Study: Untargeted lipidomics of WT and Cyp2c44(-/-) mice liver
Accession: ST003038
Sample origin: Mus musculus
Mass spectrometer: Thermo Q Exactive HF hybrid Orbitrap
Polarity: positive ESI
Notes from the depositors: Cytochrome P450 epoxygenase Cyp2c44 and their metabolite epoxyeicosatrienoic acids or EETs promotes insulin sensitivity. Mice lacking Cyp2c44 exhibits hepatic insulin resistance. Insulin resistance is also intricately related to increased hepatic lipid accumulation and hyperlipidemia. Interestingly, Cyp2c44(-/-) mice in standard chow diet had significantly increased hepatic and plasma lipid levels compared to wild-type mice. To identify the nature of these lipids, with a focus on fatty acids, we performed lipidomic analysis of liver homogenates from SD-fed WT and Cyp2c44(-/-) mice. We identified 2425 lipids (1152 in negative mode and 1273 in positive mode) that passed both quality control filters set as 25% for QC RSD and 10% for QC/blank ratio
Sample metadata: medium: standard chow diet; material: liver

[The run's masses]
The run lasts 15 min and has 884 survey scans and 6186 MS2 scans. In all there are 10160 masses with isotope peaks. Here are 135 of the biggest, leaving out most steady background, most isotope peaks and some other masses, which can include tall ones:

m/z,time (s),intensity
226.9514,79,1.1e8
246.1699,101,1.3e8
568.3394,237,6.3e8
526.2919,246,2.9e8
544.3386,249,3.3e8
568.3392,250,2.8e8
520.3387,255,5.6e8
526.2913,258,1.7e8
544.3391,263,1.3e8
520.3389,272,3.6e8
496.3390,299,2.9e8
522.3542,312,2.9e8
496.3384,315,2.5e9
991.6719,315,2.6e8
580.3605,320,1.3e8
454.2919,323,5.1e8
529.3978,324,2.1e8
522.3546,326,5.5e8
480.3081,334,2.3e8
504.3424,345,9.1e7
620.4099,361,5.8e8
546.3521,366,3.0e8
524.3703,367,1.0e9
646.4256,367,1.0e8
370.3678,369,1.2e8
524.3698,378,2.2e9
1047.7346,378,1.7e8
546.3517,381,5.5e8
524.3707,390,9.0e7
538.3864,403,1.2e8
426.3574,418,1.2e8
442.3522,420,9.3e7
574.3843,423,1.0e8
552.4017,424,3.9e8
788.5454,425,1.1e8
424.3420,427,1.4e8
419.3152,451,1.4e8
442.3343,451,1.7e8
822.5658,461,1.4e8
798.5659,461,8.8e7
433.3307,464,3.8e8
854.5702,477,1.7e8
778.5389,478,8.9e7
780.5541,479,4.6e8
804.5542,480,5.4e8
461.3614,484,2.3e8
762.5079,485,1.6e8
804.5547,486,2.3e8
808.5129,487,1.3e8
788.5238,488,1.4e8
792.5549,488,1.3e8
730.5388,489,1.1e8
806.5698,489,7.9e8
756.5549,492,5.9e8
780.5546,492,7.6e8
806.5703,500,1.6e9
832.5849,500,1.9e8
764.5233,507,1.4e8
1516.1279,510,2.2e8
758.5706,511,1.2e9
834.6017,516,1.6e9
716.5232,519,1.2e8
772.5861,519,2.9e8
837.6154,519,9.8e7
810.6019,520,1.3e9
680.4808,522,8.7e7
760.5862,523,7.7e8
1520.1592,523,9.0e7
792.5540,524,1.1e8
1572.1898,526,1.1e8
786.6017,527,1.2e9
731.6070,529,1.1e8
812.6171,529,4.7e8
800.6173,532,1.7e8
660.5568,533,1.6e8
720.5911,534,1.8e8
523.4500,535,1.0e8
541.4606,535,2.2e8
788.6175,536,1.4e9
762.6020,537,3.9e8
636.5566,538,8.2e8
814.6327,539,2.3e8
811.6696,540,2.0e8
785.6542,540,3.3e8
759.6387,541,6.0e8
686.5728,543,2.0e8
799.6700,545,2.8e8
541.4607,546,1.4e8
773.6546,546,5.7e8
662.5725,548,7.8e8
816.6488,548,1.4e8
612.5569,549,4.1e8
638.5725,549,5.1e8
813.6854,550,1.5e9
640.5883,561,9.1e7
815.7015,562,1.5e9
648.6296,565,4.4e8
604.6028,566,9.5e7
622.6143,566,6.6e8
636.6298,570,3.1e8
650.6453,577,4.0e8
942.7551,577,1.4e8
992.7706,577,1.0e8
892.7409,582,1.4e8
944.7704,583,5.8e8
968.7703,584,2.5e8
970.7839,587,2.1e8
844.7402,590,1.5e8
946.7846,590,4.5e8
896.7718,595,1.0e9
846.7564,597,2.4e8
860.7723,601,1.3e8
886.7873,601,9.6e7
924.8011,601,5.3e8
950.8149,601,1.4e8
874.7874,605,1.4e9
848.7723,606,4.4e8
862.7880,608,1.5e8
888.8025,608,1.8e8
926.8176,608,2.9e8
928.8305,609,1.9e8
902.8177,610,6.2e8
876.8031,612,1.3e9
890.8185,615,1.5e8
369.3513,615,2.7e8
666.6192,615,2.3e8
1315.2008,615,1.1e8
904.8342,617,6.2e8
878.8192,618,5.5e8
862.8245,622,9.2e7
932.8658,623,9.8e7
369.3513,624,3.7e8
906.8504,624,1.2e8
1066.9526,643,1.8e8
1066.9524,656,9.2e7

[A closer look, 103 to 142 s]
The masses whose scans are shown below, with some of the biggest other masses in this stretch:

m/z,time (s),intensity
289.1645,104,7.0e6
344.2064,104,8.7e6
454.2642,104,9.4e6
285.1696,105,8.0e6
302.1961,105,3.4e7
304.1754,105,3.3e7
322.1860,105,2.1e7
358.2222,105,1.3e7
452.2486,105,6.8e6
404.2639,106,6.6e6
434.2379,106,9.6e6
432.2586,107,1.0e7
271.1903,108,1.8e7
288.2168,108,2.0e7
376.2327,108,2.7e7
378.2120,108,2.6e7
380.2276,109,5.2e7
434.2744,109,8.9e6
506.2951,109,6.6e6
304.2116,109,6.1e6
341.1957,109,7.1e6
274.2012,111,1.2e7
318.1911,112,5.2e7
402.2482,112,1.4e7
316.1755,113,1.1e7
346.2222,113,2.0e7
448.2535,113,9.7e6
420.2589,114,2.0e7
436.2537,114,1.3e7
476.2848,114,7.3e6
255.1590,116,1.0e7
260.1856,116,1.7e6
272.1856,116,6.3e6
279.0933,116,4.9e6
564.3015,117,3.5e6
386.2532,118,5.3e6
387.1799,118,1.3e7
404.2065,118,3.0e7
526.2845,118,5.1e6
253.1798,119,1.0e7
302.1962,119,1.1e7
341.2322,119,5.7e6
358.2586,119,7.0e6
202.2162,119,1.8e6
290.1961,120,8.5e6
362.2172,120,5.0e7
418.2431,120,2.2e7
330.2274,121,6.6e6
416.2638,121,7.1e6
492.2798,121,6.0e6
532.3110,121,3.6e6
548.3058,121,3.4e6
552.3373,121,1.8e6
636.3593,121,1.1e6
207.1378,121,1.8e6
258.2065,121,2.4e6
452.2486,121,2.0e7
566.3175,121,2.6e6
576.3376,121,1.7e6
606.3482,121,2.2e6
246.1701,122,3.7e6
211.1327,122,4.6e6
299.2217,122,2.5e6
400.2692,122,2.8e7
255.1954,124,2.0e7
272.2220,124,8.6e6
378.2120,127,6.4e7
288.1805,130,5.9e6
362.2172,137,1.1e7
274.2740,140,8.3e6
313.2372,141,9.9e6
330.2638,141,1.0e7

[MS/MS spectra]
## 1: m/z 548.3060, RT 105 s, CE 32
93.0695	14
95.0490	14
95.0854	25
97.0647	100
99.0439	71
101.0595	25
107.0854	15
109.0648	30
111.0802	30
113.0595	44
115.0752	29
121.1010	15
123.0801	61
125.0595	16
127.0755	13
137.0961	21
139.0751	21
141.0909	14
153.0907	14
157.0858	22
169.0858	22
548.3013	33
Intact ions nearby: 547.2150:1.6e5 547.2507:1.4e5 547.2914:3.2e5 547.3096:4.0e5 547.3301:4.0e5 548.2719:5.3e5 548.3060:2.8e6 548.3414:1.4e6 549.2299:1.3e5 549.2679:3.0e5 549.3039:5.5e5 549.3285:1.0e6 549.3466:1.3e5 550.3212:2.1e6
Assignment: Fragments with one fitting formula: 127.0755 C7H11O2+, 107.0854 C8H11+, 95.0854 C7H11+, 93.0695 C7H9+. Ranked ion formulas (unconfirmed): C26H46NO11+ 0.33.

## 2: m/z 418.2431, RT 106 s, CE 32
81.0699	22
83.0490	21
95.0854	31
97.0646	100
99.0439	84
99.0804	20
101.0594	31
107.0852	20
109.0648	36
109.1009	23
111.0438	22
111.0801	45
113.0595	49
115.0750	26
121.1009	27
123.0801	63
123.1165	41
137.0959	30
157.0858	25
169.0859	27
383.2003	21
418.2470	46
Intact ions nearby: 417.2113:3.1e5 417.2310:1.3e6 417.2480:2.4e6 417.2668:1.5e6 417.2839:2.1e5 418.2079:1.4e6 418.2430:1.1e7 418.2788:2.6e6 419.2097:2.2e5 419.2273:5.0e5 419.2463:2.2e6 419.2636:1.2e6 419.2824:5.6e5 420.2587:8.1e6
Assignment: Tentative composition C20H36NO8+. Confidence 0.77.
Assigned peaks: 81.0699 = C6H9+ | 83.0490 = C5H7O+ | 95.0854 = C7H11+ | 97.0646 = C6H9O+ | 99.0439 = C5H7O2+ | 99.0804 = C6H11O+ | 101.0594 = C5H9O2+ | 107.0852 = C8H11+ | 109.0648 = C7H9O+ | 109.1009 = C8H13+ | 111.0438 = C6H7O2+ | 111.0801 = C7H11O+ | 113.0595 = C6H9O2+ | 115.0750 = C6H11O2+ | 137.0959 = C9H13O+ | 157.0858 = C8H13O3+ | 169.0859 = C9H13O3+ | 418.2470 = C20H36NO8+ precursor

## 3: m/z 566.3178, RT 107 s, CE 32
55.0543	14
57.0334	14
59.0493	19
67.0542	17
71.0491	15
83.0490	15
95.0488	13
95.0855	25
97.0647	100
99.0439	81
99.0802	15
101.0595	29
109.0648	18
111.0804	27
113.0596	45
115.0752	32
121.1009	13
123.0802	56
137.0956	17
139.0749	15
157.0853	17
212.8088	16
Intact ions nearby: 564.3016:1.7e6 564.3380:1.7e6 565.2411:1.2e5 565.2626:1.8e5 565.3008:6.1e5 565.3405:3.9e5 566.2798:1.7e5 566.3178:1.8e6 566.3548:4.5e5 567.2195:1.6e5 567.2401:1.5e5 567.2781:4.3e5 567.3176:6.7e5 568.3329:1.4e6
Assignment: Fragments with one fitting formula: 95.0855 C7H11+, 67.0542 C5H7+, 59.0493 C3H7O+, 57.0334 C3H5O+, 55.0543 C4H7+. Ranked ion formulas (unconfirmed): C26H48NO12+ 0.43.

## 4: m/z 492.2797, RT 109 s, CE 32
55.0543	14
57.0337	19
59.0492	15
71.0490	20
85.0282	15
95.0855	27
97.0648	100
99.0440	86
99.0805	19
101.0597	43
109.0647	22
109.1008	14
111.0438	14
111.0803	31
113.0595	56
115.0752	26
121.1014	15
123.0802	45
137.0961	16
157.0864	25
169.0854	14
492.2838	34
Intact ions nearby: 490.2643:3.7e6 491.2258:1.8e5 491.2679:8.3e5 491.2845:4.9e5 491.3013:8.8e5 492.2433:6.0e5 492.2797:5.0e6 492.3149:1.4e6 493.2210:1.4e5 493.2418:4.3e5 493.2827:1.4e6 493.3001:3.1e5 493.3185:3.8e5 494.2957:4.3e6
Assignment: Fragments with one fitting formula: 157.0864 C8H13O3+, 109.1008 C8H13+, 95.0855 C7H11+, 85.0282 C4H5O2+, 59.0492 C3H7O+, 57.0337 C3H5O+, 55.0543 C4H7+. Ranked ion formulas (unconfirmed): C23H42NO10+ 0.46; C27H42NO5S+ 0.16. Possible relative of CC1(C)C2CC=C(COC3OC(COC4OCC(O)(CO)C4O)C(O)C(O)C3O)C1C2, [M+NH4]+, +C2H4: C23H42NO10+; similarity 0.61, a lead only.

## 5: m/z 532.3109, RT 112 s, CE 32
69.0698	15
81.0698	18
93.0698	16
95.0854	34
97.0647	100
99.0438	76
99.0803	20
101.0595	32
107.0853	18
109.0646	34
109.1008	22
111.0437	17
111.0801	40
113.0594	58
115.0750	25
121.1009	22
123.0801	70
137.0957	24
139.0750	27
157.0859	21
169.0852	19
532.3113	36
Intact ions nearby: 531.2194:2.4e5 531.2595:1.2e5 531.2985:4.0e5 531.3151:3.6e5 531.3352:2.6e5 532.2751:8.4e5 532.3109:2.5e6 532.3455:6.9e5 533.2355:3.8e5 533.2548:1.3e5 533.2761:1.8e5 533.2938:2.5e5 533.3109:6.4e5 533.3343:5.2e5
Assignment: Ranked ion formulas (unconfirmed): C26H46NO10+ 0.57. Under C26H46NO10+: fragment formulas: 169.0852 C9H13O3+, 157.0859 C8H13O3+, 139.0750 C8H11O2+, 137.0957 C9H13O+, 115.0750 C6H11O2+, 113.0594 C6H9O2+, 111.0801 C7H11O+, 111.0437 C6H7O2+, 109.1008 C8H13+, 109.0646 C7H9O+, 107.0853 C8H11+, 101.0595 C5H9O2+, 99.0803 C6H11O+, 99.0438 C5H7O2+, 97.0647 C6H9O+, 95.0854 C7H11+, 93.0698 C7H9+, 81.0698 C6H9+, 69.0698 C5H9+.

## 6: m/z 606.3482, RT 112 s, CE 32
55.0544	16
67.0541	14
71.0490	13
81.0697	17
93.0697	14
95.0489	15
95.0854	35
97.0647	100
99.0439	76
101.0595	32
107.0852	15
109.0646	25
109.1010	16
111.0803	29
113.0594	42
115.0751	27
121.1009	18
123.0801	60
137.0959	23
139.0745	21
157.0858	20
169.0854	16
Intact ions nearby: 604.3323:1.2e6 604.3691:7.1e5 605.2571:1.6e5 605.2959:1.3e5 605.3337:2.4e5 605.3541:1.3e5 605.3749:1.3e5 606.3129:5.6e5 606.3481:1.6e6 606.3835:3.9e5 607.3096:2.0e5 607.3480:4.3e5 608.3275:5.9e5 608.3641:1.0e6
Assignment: Tentative composition C29H52NO12+. Confidence 0.50.
Assigned peaks: 55.0544 = C4H7+ | 67.0541 = C5H7+ | 71.0490 = C4H7O+ | 81.0697 = C6H9+ | 93.0697 = C7H9+ | 95.0489 = C6H7O+ | 95.0854 = C7H11+ | 97.0647 = C6H9O+ | 99.0439 = C5H7O2+ | 101.0595 = C5H9O2+ | 107.0852 = C8H11+ | 109.0646 = C7H9O+ | 109.1010 = C8H13+ | 111.0803 = C7H11O+ | 113.0594 = C6H9O2+ | 115.0751 = C6H11O2+ | 137.0959 = C9H13O+ | 139.0745 = C8H11O2+ | 157.0858 = C8H13O3+ | 169.0854 = C9H13O3+

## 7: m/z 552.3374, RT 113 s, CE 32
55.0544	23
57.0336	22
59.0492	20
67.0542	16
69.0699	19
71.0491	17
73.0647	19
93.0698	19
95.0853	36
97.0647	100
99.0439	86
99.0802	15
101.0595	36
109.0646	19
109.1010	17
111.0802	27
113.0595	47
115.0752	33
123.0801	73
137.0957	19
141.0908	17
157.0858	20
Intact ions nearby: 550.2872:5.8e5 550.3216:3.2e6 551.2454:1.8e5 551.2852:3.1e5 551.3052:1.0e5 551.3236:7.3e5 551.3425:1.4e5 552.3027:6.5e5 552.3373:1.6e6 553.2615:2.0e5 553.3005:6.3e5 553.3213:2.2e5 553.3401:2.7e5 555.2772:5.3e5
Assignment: Ranked ion formulas (unconfirmed): C26H50NO11+ 0.56. Under C26H50NO11+: fragments: 157.0858 C8H13O3+, 141.0908 C8H13O2+, 137.0957 C9H13O+, 115.0752 C6H11O2+, 113.0595 C6H9O2+, 111.0802 C7H11O+, 109.1010 C8H13+, 109.0646 C7H9O+, 101.0595 C5H9O2+, 99.0802 C6H11O+, 99.0439 C5H7O2+, 97.0647 C6H9O+, 95.0853 C7H11+, 93.0698 C7H9+, 73.0647 C4H9O+, 71.0491 C4H7O+, 69.0699 C5H9+, 67.0542 C5H7+, 59.0492 C3H7O+, 57.0336 C3H5O+, 55.0544 C4H7+.

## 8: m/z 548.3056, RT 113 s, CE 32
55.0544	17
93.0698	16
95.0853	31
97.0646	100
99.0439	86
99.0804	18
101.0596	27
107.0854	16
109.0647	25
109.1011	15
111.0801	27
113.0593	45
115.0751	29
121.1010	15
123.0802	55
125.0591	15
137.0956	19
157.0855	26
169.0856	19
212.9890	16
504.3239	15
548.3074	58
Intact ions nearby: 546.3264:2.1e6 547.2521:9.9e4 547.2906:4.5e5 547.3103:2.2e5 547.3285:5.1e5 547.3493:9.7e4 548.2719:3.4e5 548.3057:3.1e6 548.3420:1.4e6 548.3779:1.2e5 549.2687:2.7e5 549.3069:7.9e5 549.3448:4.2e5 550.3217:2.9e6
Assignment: Fragments with one fitting formula: 109.1011 C8H13+, 107.0854 C8H11+, 95.0853 C7H11+, 93.0698 C7H9+, 55.0544 C4H7+. Ranked ion formulas (unconfirmed): C26H46NO11+ 0.40.

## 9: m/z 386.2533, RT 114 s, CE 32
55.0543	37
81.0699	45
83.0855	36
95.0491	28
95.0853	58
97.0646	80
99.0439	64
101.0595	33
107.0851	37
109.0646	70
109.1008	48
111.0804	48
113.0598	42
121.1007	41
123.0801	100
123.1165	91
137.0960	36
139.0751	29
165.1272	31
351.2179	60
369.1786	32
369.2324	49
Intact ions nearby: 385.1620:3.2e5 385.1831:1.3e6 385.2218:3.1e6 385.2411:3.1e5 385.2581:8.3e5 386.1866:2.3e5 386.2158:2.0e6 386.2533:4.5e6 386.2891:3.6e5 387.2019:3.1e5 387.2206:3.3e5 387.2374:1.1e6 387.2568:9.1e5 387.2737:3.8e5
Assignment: Tentative composition C20H36NO6+. Confidence 0.72.
Assigned peaks: 55.0543 = C4H7+ | 81.0699 = C6H9+ | 83.0855 = C6H11+ | 95.0491 = C6H7O+ | 95.0853 = C7H11+ | 97.0646 = C6H9O+ | 99.0439 = C5H7O2+ | 101.0595 = C5H9O2+ | 107.0851 = C8H11+ | 109.0646 = C7H9O+ | 109.1008 = C8H13+ | 111.0804 = C7H11O+ | 113.0598 = C6H9O2+ | 137.0960 = C9H13O+ | 139.0751 = C8H11O2+ | 165.1272 = C11H17O+ | 351.2179 = C20H31O5+

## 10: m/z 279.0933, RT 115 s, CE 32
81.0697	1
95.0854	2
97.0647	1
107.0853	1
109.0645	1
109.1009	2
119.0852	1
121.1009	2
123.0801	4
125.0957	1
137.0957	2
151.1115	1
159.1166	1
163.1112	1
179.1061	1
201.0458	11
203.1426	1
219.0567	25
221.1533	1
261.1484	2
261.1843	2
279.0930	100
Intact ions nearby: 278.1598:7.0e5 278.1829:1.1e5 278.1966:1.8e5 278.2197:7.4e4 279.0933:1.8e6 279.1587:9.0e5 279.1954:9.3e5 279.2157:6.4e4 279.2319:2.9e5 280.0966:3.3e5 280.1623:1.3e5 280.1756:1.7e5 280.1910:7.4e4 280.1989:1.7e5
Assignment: Tentative composition C18H16OP+. The spectrum may be mixed.

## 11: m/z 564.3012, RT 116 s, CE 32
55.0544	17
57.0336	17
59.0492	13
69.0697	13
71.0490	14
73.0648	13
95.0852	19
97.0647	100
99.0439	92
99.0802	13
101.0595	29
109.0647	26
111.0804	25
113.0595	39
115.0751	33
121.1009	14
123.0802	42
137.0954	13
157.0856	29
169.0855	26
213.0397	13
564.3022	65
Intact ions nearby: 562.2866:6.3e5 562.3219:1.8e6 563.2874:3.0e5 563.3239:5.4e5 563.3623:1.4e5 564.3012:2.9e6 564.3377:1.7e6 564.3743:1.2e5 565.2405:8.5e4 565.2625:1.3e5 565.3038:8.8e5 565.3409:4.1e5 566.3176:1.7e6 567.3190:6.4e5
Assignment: Ranked ion formulas (unconfirmed): C26H46NO12+ 0.52. Under C26H46NO12+: fragments: 213.0397 C9H9O6+, 169.0855 C9H13O3+, 157.0856 C8H13O3+, 137.0954 C9H13O+, 115.0751 C6H11O2+, 113.0595 C6H9O2+, 111.0804 C7H11O+, 109.0647 C7H9O+, 101.0595 C5H9O2+, 99.0802 C6H11O+, 99.0439 C5H7O2+, 97.0647 C6H9O+, 95.0852 C7H11+, 73.0648 C4H9O+, 71.0490 C4H7O+, 69.0697 C5H9+, 59.0492 C3H7O+, 57.0336 C3H5O+, 55.0544 C4H7+.

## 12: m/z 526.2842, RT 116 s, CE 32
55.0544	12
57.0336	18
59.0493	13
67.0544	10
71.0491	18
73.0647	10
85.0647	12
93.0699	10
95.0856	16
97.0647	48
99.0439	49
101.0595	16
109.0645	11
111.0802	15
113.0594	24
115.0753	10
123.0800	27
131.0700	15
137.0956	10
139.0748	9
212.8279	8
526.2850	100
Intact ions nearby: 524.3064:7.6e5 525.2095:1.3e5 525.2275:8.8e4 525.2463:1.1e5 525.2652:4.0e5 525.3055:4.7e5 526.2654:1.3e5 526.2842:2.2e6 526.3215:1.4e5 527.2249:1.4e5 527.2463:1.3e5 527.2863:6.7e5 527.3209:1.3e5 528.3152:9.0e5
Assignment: Tentative composition C23H44NO12+. Confidence 0.56.
Assigned peaks: 55.0544 = C4H7+ | 57.0336 = C3H5O+ | 59.0493 = C3H7O+ | 67.0544 = C5H7+ | 71.0491 = C4H7O+ | 73.0647 = C4H9O+ | 85.0647 = C5H9O+ | 93.0699 = C7H9+ | 95.0856 = C7H11+ | 97.0647 = C6H9O+ | 99.0439 = C5H7O2+ | 101.0595 = C5H9O2+ | 109.0645 = C7H9O+ | 111.0802 = C7H11O+ | 113.0594 = C6H9O2+ | 115.0753 = C6H11O2+ | 131.0700 = C6H11O3+ | 137.0956 = C9H13O+ | 139.0748 = C8H11O2+ | 526.2850 = C23H44NO12+ precursor

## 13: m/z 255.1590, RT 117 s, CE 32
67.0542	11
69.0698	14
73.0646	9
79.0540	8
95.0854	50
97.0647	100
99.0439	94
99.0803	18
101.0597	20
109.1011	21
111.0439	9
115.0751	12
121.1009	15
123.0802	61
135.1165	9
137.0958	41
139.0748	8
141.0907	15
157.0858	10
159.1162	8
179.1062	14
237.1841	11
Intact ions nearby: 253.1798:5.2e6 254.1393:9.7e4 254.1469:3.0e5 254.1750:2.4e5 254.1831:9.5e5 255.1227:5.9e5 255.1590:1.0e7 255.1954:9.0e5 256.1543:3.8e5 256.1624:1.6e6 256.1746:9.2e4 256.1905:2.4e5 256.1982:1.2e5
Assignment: Ion formula C14H23O4+; adduct and structure open. Confidence 0.99.
Assigned peaks: 67.0542 = C5H7+ | 69.0698 = C5H9+ | 73.0646 = C4H9O+ | 79.0540 = C6H7+ | 95.0854 = C7H11+ | 97.0647 = C6H9O+ | 99.0439 = C5H7O2+ | 99.0803 = C6H11O+ | 101.0597 = C5H9O2+ | 109.1011 = C8H13+ | 111.0439 = C6H7O2+ | 115.0751 = C6H11O2+ | 135.1165 = C10H15+ | 137.0958 = C9H13O+ | 139.0748 = C8H11O2+ | 141.0907 = C8H13O2+ | 157.0858 = C8H13O3+ | 159.1162 = C12H15+ | 179.1062 = C11H15O2+

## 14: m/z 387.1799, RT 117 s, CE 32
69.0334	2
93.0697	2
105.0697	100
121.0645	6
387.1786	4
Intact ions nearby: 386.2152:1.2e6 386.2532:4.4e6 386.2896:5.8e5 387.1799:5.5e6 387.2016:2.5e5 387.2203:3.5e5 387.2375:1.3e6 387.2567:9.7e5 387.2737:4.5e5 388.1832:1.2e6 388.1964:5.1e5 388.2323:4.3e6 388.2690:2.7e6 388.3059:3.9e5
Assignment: Tentative composition C22H27O6+. Confidence 0.64.
Assigned peaks: 105.0697 = C8H9+ | 121.0645 = C8H9O+ | 387.1786 = C22H27O6+ precursor
Possible structures for C22H26O6 [M+H]+ (probability): Cc1ccc(C2OC3COC(c4ccc(C)cc4)OC3C(C(O)CO)O2)cc1 (0.49) | something else (0.51)

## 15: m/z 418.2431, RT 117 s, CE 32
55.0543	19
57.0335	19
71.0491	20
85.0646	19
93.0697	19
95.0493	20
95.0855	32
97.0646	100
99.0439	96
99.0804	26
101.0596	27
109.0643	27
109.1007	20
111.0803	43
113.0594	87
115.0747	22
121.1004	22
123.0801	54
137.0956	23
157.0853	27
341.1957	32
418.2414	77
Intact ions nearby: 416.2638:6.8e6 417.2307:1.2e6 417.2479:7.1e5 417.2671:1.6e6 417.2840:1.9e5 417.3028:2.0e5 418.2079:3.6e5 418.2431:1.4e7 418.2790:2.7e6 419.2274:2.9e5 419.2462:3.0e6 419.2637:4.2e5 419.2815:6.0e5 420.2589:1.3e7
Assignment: Tentative composition C20H36NO8+. Confidence 0.77.
Assigned peaks: 55.0543 = C4H7+ | 57.0335 = C3H5O+ | 71.0491 = C4H7O+ | 85.0646 = C5H9O+ | 93.0697 = C7H9+ | 95.0493 = C6H7O+ | 95.0855 = C7H11+ | 97.0646 = C6H9O+ | 99.0439 = C5H7O2+ | 99.0804 = C6H11O+ | 101.0596 = C5H9O2+ | 109.0643 = C7H9O+ | 109.1007 = C8H13+ | 111.0803 = C7H11O+ | 113.0594 = C6H9O2+ | 115.0747 = C6H11O2+ | 137.0956 = C9H13O+ | 157.0853 = C8H13O3+ | 341.1957 = C18H29O6+ | 418.2414 = C20H36NO8+ precursor

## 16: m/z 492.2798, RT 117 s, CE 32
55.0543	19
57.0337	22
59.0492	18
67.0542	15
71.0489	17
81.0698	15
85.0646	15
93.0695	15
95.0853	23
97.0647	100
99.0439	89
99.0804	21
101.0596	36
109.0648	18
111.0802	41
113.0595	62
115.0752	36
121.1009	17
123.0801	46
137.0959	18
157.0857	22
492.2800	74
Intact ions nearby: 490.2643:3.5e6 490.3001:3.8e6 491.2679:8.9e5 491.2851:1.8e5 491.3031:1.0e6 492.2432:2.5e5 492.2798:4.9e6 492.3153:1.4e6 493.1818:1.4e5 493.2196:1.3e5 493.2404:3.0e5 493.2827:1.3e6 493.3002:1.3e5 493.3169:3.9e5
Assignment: Ranked ion formulas (unconfirmed): C23H42NO10+ 0.55; C27H42NO5S+ 0.18. Under C23H42NO10+: peaks explained: 157.0857 C8H13O3+, 137.0959 C9H13O+, 115.0752 C6H11O2+, 113.0595 C6H9O2+, 111.0802 C7H11O+, 109.0648 C7H9O+, 101.0596 C5H9O2+, 99.0804 C6H11O+, 99.0439 C5H7O2+, 97.0647 C6H9O+, 95.0853 C7H11+, 93.0695 C7H9+, 85.0646 C5H9O+, 81.0698 C6H9+, 71.0489 C4H7O+, 67.0542 C5H7+, 59.0492 C3H7O+, 57.0337 C3H5O+, 55.0543 C4H7+. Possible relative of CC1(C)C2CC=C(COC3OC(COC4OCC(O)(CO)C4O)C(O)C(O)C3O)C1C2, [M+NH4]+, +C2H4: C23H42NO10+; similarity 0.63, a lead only.

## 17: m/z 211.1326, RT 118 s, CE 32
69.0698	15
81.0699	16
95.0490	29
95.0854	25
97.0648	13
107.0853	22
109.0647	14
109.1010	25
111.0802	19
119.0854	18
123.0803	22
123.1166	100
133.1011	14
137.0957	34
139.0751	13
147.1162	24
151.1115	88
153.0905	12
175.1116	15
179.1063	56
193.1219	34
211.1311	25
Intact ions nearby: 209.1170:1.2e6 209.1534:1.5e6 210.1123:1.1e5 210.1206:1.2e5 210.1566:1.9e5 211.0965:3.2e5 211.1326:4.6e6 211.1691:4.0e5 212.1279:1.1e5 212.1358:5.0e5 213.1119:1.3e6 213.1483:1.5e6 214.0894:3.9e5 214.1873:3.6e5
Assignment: C12H19O3+; most likely C12H18O3 as [M+H]+. No structure assigned. Confidence 0.83.
Assigned peaks: 69.0698 = C5H9+ | 81.0699 = C6H9+ | 95.0490 = C6H7O+ | 95.0854 = C7H11+ | 97.0648 = C6H9O+ | 107.0853 = C8H11+ | 109.0647 = C7H9O+ | 109.1010 = C8H13+ | 111.0802 = C7H11O+ | 119.0854 = C9H11+ | 133.1011 = C10H13+ | 137.0957 = C9H13O+ | 139.0751 = C8H11O2+ | 147.1162 = C11H15+ | 151.1115 = C10H15O+ | 153.0905 = C9H13O2+ | 175.1116 = C12H15O+ | 179.1063 = C11H15O2+ | 193.1219 = C12H17O2+ | 211.1311 = C12H19O3+ precursor

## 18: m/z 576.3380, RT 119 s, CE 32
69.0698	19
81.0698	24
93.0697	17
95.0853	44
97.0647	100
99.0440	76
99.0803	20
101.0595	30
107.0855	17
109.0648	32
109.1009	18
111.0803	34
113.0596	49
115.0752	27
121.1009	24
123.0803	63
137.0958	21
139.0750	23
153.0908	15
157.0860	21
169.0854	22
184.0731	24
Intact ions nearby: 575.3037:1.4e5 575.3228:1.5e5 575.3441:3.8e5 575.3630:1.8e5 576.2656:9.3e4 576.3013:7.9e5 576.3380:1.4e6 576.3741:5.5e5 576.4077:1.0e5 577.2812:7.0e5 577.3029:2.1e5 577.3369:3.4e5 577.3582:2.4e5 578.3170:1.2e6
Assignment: Tentative composition C28H50NO11+. Confidence 0.53. The spectrum may be mixed.
Assigned peaks: 69.0698 = C5H9+ | 81.0698 = C6H9+ | 93.0697 = C7H9+ | 95.0853 = C7H11+ | 97.0647 = C6H9O+ | 99.0440 = C5H7O2+ | 99.0803 = C6H11O+ | 101.0595 = C5H9O2+ | 107.0855 = C8H11+ | 109.0648 = C7H9O+ | 109.1009 = C8H13+ | 111.0803 = C7H11O+ | 113.0596 = C6H9O2+ | 115.0752 = C6H11O2+ | 137.0958 = C9H13O+ | 139.0750 = C8H11O2+ | 153.0908 = C9H13O2+ | 157.0860 = C8H13O3+ | 169.0854 = C9H13O3+

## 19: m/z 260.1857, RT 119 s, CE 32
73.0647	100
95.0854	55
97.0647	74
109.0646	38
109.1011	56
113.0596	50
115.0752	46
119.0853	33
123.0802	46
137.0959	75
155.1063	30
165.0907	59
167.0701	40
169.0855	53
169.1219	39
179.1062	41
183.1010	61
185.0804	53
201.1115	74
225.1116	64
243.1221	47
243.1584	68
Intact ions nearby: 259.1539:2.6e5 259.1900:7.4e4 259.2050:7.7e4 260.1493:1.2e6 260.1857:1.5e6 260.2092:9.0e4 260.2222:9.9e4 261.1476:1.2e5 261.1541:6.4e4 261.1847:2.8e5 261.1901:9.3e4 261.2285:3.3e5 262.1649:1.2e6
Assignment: C13H26NO4+; most likely C13H22O4 as [M+NH4]+. No structure assigned. Confidence 0.90.
Assigned peaks: 73.0647 = C4H9O+ | 95.0854 = C7H11+ | 97.0647 = C6H9O+ | 109.0646 = C7H9O+ | 109.1011 = C8H13+ | 113.0596 = C6H9O2+ | 115.0752 = C6H11O2+ | 119.0853 = C9H11+ | 137.0959 = C9H13O+ | 155.1063 = C9H15O2+ | 165.0907 = C10H13O2+ | 169.1219 = C10H17O2+ | 179.1062 = C11H15O2+ | 183.1010 = C10H15O3+ | 201.1115 = C10H17O4+ | 243.1584 = C13H23O4+

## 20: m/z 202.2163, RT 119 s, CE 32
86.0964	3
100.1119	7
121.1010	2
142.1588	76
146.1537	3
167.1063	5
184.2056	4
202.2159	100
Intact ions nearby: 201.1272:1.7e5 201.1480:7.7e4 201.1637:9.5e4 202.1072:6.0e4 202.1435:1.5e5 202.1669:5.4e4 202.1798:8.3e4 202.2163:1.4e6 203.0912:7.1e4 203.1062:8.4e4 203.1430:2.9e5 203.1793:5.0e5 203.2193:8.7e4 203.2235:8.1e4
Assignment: C12H28NO+; most likely C12H27NO as [M+H]+. No structure assigned. Confidence 0.96.
Assigned peaks: 100.1119 = C6H14N+ | 142.1588 = C9H20N+ | 184.2056 = C12H26N+ | 202.2159 = C12H28NO+ precursor
Possible structures for C12H27NO [M+H]+ (probability): 4-(dibutylamino)butan-2-ol, CCCCN(CCCC)CCC(C)O (in silico) (0.16) | something else (0.84)

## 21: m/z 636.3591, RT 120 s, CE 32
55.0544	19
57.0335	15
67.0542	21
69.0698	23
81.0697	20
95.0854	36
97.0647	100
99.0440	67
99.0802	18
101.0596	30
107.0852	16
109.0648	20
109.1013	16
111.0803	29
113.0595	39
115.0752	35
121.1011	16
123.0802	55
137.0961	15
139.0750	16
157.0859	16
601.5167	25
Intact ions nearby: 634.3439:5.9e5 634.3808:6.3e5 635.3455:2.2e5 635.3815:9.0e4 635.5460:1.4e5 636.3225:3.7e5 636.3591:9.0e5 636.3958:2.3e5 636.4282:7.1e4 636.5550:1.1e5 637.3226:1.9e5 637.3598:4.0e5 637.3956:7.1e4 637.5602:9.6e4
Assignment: Tentative composition C30H54NO13+. Confidence 0.69.
Assigned peaks: 55.0544 = C4H7+ | 57.0335 = C3H5O+ | 67.0542 = C5H7+ | 69.0698 = C5H9+ | 81.0697 = C6H9+ | 95.0854 = C7H11+ | 97.0647 = C6H9O+ | 99.0440 = C5H7O2+ | 99.0802 = C6H11O+ | 101.0596 = C5H9O2+ | 107.0852 = C8H11+ | 109.0648 = C7H9O+ | 109.1013 = C8H13+ | 111.0803 = C7H11O+ | 113.0595 = C6H9O2+ | 115.0752 = C6H11O2+ | 137.0961 = C9H13O+ | 139.0750 = C8H11O2+ | 157.0859 = C8H13O3+

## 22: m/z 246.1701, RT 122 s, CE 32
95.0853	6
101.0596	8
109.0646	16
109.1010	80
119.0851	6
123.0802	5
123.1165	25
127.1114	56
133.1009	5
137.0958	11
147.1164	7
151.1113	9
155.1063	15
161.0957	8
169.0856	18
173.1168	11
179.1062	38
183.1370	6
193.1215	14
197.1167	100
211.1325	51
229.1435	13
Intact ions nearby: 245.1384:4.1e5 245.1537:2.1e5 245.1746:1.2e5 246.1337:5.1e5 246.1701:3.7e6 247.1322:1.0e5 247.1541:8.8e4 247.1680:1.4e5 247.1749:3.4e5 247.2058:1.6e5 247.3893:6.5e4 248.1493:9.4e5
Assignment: Ion formula C12H24NO4+; adduct and structure open. Confidence 1.00. Class: Keto acids and derivatives.
Assigned peaks: 95.0853 = C7H11+ | 101.0596 = C5H9O2+ | 109.0646 = C7H9O+ | 109.1010 = C8H13+ | 119.0851 = C9H11+ | 127.1114 = C8H15O+ | 133.1009 = C10H13+ | 137.0958 = C9H13O+ | 147.1164 = C11H15+ | 151.1113 = C10H15O+ | 155.1063 = C9H15O2+ | 161.0957 = C11H13O+ | 169.0856 = C9H13O3+ | 173.1168 = C9H17O3+ | 179.1062 = C11H15O2+ | 183.1370 = C11H19O2+ | 193.1215 = C12H17O2+ | 197.1167 = C11H17O3+ | 211.1325 = C12H19O3+ | 229.1435 = C12H21O4+

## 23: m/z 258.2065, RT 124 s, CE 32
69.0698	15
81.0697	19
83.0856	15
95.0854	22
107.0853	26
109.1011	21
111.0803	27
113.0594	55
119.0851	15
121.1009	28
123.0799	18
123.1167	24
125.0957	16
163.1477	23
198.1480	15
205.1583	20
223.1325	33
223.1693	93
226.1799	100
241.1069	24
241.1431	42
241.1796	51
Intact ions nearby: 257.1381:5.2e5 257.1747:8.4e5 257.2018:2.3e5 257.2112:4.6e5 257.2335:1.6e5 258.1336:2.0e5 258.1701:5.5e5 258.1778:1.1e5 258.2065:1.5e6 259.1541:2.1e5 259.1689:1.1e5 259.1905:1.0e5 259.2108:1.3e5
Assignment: Ion formula C14H28NO3+; adduct and structure open. Confidence 1.00.
Assigned peaks: 69.0698 = C5H9+ | 81.0697 = C6H9+ | 83.0856 = C6H11+ | 95.0854 = C7H11+ | 107.0853 = C8H11+ | 109.1011 = C8H13+ | 111.0803 = C7H11O+ | 113.0594 = C6H9O2+ | 119.0851 = C9H11+ | 125.0957 = C8H13O+ | 163.1477 = C12H19+ | 198.1480 = C11H20NO2+ | 205.1583 = C14H21O+ | 223.1693 = C14H23O2+ | 226.1799 = C13H24NO2+ | 241.1796 = C14H25O3+

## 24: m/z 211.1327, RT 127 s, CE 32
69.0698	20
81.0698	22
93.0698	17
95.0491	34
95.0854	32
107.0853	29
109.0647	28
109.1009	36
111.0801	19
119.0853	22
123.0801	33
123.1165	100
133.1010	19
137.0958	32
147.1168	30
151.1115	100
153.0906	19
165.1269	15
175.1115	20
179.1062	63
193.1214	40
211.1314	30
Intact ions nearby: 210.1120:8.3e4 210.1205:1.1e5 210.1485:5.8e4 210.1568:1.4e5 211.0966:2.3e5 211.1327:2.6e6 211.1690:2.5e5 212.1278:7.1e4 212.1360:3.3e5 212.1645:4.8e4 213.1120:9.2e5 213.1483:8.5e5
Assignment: Ion formula C12H19O3+; adduct and structure open. Confidence 1.00.
Assigned peaks: 69.0698 = C5H9+ | 81.0698 = C6H9+ | 93.0698 = C7H9+ | 95.0491 = C6H7O+ | 95.0854 = C7H11+ | 107.0853 = C8H11+ | 109.0647 = C7H9O+ | 109.1009 = C8H13+ | 111.0801 = C7H11O+ | 119.0853 = C9H11+ | 133.1010 = C10H13+ | 137.0958 = C9H13O+ | 147.1168 = C11H15+ | 151.1115 = C10H15O+ | 153.0906 = C9H13O2+ | 165.1269 = C11H17O+ | 175.1115 = C12H15O+ | 179.1062 = C11H15O2+ | 193.1214 = C12H17O2+ | 211.1314 = C12H19O3+ precursor

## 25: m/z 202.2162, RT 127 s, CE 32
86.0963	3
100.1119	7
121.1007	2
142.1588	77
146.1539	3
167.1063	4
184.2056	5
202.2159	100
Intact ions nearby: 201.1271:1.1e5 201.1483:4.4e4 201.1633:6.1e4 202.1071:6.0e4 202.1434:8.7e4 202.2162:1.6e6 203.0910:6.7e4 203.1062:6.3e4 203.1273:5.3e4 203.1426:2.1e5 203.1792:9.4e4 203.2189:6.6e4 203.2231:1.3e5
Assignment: C12H28NO+; most likely C12H27NO as [M+H]+. No structure assigned. Confidence 0.96.
Assigned peaks: 100.1119 = C6H14N+ | 142.1588 = C9H20N+ | 184.2056 = C12H26N+ | 202.2159 = C12H28NO+ precursor
Possible structures for C12H27NO [M+H]+ (probability): 4-(dibutylamino)butan-2-ol, CCCCN(CCCC)CCC(C)O (in silico) (0.16) | something else (0.84)

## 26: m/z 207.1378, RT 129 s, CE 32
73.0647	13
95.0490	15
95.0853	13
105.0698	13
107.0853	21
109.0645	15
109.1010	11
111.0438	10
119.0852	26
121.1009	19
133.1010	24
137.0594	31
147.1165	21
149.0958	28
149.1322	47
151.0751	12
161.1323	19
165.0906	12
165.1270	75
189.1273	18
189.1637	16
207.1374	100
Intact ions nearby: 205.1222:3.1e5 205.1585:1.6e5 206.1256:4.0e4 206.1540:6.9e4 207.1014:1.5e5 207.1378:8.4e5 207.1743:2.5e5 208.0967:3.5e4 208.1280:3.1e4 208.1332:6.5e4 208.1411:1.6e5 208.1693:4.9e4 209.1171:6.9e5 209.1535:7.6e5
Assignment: Ion formula C13H19O2+; adduct and structure open. Confidence 1.00.
Assigned peaks: 73.0647 = C4H9O+ | 95.0490 = C6H7O+ | 95.0853 = C7H11+ | 105.0698 = C8H9+ | 107.0853 = C8H11+ | 109.0645 = C7H9O+ | 109.1010 = C8H13+ | 111.0438 = C6H7O2+ | 119.0852 = C9H11+ | 133.1010 = C10H13+ | 137.0594 = C8H9O2+ | 147.1165 = C11H15+ | 149.0958 = C10H13O+ | 149.1322 = C11H17+ | 151.0751 = C9H11O2+ | 161.1323 = C12H17+ | 165.0906 = C10H13O2+ | 165.1270 = C11H17O+ | 189.1273 = C13H17O+ | 207.1374 = C13H19O2+ precursor
Possible structures for C13H18O2 [M+H]+ (probability): 4-Oxo-b-ionone, CC(=O)C=CC1=C(C)C(=O)CCC1(C)C (0.11) | 3,5,5-trimethyl-4-[(E)-3-oxobut-1-enyl]cyclohex-2-en-1-one, CC(=O)C=CC1C(C)=CC(=O)CC1(C)C (0.06) | something else (0.83)

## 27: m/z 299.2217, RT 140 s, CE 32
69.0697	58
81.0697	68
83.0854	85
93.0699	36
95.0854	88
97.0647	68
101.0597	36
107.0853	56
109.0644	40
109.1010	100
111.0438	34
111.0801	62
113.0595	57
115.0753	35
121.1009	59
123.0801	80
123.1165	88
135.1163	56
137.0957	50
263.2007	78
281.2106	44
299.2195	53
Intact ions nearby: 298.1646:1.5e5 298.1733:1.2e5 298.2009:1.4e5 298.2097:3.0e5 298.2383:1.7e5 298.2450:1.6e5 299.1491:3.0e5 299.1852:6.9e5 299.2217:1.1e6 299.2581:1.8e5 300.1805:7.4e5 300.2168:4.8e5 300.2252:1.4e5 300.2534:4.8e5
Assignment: Ion formula C17H31O4+; adduct and structure open. Confidence 0.99.
Assigned peaks: 69.0697 = C5H9+ | 81.0697 = C6H9+ | 83.0854 = C6H11+ | 93.0699 = C7H9+ | 95.0854 = C7H11+ | 97.0647 = C6H9O+ | 101.0597 = C5H9O2+ | 107.0853 = C8H11+ | 109.0644 = C7H9O+ | 109.1010 = C8H13+ | 111.0438 = C6H7O2+ | 111.0801 = C7H11O+ | 113.0595 = C6H9O2+ | 115.0753 = C6H11O2+ | 135.1163 = C10H15+ | 137.0957 = C9H13O+ | 263.2007 = C17H27O2+ | 281.2106 = C17H29O3+ | 299.2195 = C17H31O4+ precursor
Possible structures for C17H30O4 [M+H]+ (probability): 2,3,8,9-tetrahydrocineromycin B, CC1CCCC(C)C(C)OC(=O)CCC(C)(O)C=CC1O (0.06) | Plakortic acid, CCC=CC(CC)CC1(C)CC(CC)C(CC(=O)O)OO1 (0.05) | something else (0.89)

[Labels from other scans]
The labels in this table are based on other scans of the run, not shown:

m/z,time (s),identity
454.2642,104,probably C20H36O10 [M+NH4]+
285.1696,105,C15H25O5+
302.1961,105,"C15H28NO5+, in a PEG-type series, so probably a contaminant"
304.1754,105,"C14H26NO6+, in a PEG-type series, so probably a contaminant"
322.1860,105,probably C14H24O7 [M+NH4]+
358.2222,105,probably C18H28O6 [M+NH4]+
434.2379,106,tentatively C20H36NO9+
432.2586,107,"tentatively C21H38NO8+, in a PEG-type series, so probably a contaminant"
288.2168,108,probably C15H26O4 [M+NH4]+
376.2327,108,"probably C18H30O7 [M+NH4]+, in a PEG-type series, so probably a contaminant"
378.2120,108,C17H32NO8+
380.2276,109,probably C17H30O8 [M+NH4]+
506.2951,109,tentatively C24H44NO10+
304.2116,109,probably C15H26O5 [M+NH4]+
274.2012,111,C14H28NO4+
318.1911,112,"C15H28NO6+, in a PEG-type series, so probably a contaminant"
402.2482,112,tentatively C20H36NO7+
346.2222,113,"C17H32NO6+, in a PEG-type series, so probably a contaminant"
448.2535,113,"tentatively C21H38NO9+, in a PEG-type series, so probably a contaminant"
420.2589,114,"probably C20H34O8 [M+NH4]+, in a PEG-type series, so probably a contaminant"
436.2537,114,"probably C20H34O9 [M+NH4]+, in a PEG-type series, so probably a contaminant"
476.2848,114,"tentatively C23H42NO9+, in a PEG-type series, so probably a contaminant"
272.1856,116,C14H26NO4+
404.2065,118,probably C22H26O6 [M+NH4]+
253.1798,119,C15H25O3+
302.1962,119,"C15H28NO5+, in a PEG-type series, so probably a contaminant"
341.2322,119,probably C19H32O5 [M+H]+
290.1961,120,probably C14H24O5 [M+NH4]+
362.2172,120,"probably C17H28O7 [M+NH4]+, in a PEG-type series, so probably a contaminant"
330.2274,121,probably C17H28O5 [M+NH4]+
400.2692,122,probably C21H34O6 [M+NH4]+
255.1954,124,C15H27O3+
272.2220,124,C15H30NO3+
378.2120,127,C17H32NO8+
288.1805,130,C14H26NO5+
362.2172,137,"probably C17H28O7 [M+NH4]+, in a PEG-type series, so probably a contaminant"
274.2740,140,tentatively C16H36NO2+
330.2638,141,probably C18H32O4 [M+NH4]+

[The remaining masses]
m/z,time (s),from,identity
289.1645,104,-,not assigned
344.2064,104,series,"probably an ethoxylated polymer, in a series with steps of C2H4O"
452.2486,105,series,"probably an ethoxylated polymer, in a series with steps of C2H4O"
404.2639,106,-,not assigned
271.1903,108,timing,probably [M+H]+ of the molecule that gives 288.2168 (C15H26O4)
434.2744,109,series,"probably an ethoxylated polymer, in a series with steps of C2H4O"
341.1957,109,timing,"probably [M+H-H2O]+ of the molecule that gives 376.2327 (C18H30O7), in a PEG-type series, so probably a contaminant"
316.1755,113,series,"probably an ethoxylated polymer, in a series with steps of C2H4O"
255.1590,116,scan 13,C14H23O4+
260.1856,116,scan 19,probably C13H22O4 [M+NH4]+
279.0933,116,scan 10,tentatively C18H16OP+ (the spectrum may be mixed)
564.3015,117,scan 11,not assigned
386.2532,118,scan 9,tentatively C20H36NO6+
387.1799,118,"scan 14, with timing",probably [M+H]+ of the molecule that gives 404.2065 (C22H26O6)
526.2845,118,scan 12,tentatively C23H44NO12+
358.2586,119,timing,probably [M+NH4]+ of the molecule that gives 341.2322 (C19H32O5)
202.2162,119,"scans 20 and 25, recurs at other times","probably C12H27NO [M+H]+ (perhaps background, or a peak's tail)"
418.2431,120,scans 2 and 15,tentatively C20H36NO8+
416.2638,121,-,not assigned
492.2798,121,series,"probably an ethoxylated polymer, in a series with steps of C2H4O"
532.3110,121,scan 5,not assigned
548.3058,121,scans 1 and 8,not assigned
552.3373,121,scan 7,not assigned
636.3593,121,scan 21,tentatively C30H54NO13+
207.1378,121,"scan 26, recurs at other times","C13H19O2+ (perhaps background, or a peak's tail)"
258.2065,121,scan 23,C14H28NO3+
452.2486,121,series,"probably an ethoxylated polymer, in a series with steps of C2H4O"
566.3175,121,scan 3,not assigned
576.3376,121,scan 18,tentatively C28H50NO11+ (the spectrum may be mixed)
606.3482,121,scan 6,tentatively C29H52NO12+
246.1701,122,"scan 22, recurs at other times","C12H24NO4+ (perhaps background, or a peak's tail)"
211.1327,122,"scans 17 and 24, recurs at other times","probably C12H18O3 [M+H]+ (perhaps background, or a peak's tail)"
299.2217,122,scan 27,C17H31O4+
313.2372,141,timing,probably [M+H]+ of the molecule that gives 330.2638 (C18H32O4)

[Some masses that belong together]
- At 108 s, 2 masses probably come from one molecule, C18H30O7, in a PEG-type series, so probably a contaminant: 376.2327 [M+NH4]+ and 341.1957 [M+H-H2O]+.
- At 108 s, 2 masses probably come from one molecule, C15H26O4: 288.2168 [M+NH4]+ and 271.1903 [M+H]+.
- At 118 s, 2 masses probably come from one molecule, C22H26O6: 404.2065 [M+NH4]+ and 387.1799 [M+H]+.
- At 119 s, 2 masses probably come from one molecule, C19H32O5: 341.2322 [M+H]+ and 358.2586 [M+NH4]+.
- At 141 s, 2 masses probably come from one molecule, C18H32O4: 330.2638 [M+NH4]+ and 313.2372 [M+H]+.